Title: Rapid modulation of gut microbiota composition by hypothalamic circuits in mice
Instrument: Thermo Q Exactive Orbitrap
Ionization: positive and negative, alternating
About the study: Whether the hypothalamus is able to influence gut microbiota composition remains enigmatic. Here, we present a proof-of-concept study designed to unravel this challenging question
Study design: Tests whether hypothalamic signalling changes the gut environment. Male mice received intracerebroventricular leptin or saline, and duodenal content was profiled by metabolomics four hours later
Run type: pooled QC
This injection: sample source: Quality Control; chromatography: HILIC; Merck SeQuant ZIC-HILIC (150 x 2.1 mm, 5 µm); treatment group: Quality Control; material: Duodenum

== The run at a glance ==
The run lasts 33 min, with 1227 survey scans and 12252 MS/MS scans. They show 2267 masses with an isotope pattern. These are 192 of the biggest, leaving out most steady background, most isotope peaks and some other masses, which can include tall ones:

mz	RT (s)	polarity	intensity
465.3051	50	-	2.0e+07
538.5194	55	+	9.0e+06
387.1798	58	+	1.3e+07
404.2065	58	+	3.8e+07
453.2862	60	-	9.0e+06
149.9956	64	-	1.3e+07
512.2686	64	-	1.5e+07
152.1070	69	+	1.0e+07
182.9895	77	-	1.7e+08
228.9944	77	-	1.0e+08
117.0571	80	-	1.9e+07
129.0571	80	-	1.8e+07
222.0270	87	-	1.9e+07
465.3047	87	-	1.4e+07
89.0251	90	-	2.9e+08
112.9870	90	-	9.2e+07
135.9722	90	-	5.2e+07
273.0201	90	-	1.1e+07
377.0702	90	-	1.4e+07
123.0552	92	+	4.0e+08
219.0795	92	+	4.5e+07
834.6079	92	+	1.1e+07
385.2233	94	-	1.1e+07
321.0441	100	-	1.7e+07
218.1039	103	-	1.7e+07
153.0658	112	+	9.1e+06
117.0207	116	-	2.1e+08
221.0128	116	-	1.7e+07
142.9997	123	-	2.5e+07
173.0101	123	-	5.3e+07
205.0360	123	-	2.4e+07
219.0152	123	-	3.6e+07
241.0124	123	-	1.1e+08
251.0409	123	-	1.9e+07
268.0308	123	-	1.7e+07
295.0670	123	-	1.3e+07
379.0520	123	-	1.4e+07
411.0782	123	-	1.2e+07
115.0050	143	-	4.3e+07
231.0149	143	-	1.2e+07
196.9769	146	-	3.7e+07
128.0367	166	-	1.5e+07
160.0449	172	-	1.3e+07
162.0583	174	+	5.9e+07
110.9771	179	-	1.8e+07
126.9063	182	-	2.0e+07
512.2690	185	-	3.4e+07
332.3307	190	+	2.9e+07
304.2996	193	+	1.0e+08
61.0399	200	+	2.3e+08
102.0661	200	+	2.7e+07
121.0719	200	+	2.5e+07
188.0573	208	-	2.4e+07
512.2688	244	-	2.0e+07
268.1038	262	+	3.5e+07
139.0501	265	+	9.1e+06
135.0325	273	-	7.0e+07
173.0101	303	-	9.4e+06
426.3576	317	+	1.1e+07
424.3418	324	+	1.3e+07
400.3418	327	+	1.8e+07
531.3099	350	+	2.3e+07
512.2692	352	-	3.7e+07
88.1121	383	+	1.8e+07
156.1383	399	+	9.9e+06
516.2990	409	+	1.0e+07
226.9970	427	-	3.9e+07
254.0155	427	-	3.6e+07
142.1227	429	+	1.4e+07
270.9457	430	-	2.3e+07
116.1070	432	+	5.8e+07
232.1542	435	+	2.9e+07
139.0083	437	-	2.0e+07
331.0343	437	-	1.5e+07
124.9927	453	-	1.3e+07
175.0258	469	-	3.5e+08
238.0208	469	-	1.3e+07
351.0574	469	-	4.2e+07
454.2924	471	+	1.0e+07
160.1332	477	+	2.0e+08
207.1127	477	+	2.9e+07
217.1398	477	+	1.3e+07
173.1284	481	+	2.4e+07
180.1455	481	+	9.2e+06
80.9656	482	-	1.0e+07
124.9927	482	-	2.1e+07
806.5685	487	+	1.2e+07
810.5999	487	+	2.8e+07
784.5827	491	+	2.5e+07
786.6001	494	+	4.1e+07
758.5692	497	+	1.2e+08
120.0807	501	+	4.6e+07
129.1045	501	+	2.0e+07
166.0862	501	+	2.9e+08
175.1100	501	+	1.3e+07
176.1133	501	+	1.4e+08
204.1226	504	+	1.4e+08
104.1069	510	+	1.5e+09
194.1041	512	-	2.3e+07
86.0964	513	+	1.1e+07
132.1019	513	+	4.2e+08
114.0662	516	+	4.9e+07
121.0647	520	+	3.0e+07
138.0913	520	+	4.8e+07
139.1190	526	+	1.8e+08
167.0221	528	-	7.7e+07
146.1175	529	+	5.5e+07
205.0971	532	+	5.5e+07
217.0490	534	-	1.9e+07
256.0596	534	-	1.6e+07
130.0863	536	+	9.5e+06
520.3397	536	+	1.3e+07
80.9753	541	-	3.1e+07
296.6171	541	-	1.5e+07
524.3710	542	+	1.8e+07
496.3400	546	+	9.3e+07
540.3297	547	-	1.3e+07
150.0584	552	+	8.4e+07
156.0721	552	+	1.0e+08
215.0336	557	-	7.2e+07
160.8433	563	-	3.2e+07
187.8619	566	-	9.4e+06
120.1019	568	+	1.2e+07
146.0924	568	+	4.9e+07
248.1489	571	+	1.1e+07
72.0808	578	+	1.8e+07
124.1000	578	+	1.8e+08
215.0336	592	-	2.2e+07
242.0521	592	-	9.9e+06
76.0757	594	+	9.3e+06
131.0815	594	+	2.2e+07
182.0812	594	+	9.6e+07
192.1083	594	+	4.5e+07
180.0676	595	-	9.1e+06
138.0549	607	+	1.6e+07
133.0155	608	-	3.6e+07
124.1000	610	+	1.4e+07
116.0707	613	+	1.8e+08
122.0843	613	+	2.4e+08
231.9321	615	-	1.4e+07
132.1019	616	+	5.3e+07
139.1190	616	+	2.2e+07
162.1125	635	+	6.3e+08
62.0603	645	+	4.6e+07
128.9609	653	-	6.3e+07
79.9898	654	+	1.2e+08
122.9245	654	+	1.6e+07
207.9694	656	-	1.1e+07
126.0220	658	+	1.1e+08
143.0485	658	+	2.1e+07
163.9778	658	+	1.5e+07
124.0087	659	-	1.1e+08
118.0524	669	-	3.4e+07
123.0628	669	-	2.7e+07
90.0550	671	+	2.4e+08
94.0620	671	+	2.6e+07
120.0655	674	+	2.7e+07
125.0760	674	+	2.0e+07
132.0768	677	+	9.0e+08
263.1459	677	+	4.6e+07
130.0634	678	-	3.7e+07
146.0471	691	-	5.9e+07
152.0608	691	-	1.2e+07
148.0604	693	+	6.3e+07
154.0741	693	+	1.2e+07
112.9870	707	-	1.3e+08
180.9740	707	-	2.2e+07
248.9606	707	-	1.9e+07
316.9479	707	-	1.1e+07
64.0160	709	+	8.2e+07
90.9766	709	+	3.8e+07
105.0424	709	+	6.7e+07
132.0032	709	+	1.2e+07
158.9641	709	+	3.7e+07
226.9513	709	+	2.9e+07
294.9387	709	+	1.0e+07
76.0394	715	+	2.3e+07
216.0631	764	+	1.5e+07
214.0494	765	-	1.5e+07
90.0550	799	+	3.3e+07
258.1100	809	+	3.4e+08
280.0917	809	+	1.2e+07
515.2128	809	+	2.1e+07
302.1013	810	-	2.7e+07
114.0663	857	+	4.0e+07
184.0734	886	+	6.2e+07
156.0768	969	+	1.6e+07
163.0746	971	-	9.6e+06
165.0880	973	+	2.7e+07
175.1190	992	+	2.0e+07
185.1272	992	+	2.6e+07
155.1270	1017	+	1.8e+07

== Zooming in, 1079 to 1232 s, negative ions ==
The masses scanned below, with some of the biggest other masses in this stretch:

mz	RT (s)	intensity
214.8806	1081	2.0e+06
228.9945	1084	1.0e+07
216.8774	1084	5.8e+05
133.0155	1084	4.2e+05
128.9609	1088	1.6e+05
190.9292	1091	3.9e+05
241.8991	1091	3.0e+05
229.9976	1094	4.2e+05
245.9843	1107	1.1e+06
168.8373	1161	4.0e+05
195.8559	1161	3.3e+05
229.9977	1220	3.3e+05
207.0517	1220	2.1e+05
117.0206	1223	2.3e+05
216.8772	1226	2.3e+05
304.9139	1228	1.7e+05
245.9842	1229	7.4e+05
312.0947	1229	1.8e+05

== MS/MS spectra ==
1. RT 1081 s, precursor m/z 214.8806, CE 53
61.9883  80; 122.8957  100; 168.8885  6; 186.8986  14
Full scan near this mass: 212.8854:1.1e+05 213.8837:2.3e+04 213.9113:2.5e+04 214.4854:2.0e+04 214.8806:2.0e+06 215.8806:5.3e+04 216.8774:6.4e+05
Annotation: Reads as inorganic or metal-containing ion. Estimated probability 0.80.

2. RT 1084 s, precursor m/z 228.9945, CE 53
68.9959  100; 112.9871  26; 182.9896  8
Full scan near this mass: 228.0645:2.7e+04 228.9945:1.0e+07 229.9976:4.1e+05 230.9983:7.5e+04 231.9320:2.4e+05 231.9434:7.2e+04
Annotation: Best ion formula, uncertain: C4H3F6O4-. Estimated probability 0.84.
Fragment ions: 68.9959 CF3-; 182.9896 C3HF6O2-

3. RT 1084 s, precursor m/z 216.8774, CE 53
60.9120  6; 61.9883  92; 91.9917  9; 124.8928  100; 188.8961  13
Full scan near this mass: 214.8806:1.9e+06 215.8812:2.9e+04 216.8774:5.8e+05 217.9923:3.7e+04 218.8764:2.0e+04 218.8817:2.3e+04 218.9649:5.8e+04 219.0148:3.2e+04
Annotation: Reads as inorganic or metal-containing ion. Estimated probability 0.80.

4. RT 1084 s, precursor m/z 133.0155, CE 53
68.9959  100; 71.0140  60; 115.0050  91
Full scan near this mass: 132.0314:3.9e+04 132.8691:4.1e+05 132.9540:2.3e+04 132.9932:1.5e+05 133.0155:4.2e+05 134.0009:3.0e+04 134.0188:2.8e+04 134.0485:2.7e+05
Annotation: Best ion formula, uncertain: C5HN4O-. This scan alone may not settle the call. The spectrum may be mixed.

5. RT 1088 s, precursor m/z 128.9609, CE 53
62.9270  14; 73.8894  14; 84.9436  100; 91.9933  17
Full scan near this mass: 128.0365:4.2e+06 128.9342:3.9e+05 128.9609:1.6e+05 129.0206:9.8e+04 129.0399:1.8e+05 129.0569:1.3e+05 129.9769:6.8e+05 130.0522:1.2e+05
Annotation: Reads as inorganic or metal-containing ion. This scan alone may not settle the call. Estimated probability 0.78. The spectrum may be mixed.

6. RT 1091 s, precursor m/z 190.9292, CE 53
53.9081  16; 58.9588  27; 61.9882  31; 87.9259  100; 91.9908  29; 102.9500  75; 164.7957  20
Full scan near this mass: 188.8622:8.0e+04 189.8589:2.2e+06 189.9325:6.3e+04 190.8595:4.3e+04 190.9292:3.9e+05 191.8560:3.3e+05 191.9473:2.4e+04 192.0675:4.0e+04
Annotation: Reads as inorganic or metal-containing ion. Estimated probability 0.80.

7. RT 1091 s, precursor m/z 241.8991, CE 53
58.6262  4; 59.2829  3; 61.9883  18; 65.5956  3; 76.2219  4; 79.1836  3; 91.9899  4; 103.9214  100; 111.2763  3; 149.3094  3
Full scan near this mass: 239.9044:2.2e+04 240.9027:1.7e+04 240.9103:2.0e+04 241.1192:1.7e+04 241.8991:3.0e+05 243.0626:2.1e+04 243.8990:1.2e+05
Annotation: Reads as inorganic or metal-containing ion. This scan alone may not settle the call. Estimated probability 0.78.

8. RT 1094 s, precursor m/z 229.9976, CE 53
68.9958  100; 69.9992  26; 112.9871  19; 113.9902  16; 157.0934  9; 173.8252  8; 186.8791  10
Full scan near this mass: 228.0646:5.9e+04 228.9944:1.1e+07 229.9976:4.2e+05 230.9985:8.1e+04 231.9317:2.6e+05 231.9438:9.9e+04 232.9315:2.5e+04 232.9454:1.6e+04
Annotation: Best ion formula, uncertain: C4H3F6O4-. The selected precursor is its M+1 isotope peak. Estimated probability 0.80.

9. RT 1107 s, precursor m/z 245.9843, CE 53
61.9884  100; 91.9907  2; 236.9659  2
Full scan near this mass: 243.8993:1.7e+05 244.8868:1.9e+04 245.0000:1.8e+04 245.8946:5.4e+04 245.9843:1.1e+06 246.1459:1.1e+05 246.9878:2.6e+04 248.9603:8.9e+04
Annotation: The ion is best explained as C4H9NO7PS-.

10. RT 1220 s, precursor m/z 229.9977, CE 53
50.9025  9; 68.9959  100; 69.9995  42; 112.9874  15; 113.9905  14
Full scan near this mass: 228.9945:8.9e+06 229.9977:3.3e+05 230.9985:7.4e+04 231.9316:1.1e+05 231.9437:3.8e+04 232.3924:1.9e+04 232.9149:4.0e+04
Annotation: Best ion formula, uncertain: C4H3F6O4-. The selected precursor is its M+1 isotope peak. Estimated probability 0.81.

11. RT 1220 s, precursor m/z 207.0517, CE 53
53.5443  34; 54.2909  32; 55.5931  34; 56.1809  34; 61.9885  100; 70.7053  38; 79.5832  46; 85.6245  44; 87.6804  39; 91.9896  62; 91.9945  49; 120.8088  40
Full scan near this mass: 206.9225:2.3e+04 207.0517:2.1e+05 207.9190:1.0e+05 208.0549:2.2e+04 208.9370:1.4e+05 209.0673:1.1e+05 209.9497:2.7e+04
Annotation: Best ion formula, uncertain: C7H11O7-. This scan alone may not settle the call. Much of the strong signal is not assigned to this ion.

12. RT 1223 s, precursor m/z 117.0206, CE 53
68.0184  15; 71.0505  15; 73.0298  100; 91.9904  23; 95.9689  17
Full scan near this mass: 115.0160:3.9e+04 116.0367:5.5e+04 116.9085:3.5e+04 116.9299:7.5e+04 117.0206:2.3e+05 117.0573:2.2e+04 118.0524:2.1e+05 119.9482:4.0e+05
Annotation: Mass differences fit CO2 to 73.0298.

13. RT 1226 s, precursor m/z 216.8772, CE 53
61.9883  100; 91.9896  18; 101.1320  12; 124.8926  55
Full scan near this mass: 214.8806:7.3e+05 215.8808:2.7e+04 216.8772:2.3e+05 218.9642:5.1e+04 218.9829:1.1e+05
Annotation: Reads as inorganic or metal-containing ion. Estimated probability 0.80.

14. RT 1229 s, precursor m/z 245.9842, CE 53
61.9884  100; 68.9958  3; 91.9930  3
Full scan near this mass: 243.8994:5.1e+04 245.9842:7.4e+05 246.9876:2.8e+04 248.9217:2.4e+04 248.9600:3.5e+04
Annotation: Candidate ion formulas, none certain: C4H9NO7PS-, score 0.17.

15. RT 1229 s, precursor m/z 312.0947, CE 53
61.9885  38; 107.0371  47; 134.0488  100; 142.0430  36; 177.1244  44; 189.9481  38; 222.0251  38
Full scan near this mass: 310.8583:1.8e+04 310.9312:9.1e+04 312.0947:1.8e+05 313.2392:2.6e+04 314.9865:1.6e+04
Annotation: Best ion formula, uncertain: C11H14N5O6-. Estimated probability 0.62.
Fragment ions: 107.0371 C4H3N4-; 134.0488 C7H6N2O-•

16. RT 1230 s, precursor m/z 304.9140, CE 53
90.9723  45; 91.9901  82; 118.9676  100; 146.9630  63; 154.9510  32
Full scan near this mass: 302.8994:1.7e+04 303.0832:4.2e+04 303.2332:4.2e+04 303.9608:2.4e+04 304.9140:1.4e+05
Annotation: Reads as inorganic or metal-containing ion. Estimated probability 0.65.

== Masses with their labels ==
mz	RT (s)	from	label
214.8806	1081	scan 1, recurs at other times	probably an inorganic or metal-containing ion (perhaps background, or a peak's tail)
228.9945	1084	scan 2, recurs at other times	tentatively C4H3F6O4- (perhaps background, or a peak's tail)
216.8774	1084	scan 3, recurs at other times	probably an inorganic or metal-containing ion (perhaps background, or a peak's tail)
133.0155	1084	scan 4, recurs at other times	tentatively C5HN4O- (the spectrum may be mixed) (perhaps background, or a peak's tail)
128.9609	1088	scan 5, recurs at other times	probably an inorganic or metal-containing ion (perhaps background, or a peak's tail)
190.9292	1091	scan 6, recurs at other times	probably an inorganic or metal-containing ion (perhaps background, or a peak's tail)
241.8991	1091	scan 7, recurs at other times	probably an inorganic or metal-containing ion (perhaps background, or a peak's tail)
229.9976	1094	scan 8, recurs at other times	perhaps an isotope peak of C4H3F6O4- (perhaps background, or a peak's tail)
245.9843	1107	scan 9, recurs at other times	C4H9NO7PS- (perhaps background, or a peak's tail)
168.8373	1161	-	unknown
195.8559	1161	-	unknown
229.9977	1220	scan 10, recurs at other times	perhaps an isotope peak of C4H3F6O4- (perhaps background, or a peak's tail)
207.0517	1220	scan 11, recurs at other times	tentatively C7H11O7- (the spectrum may be mixed) (perhaps background, or a peak's tail)
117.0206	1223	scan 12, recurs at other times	unknown (perhaps background, or a peak's tail)
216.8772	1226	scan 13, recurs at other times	probably an inorganic or metal-containing ion (perhaps background, or a peak's tail)
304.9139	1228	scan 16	probably an inorganic or metal-containing ion
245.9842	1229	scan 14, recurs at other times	unknown (perhaps background, or a peak's tail)
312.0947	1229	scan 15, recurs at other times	tentatively C11H14N5O6- (perhaps background, or a peak's tail)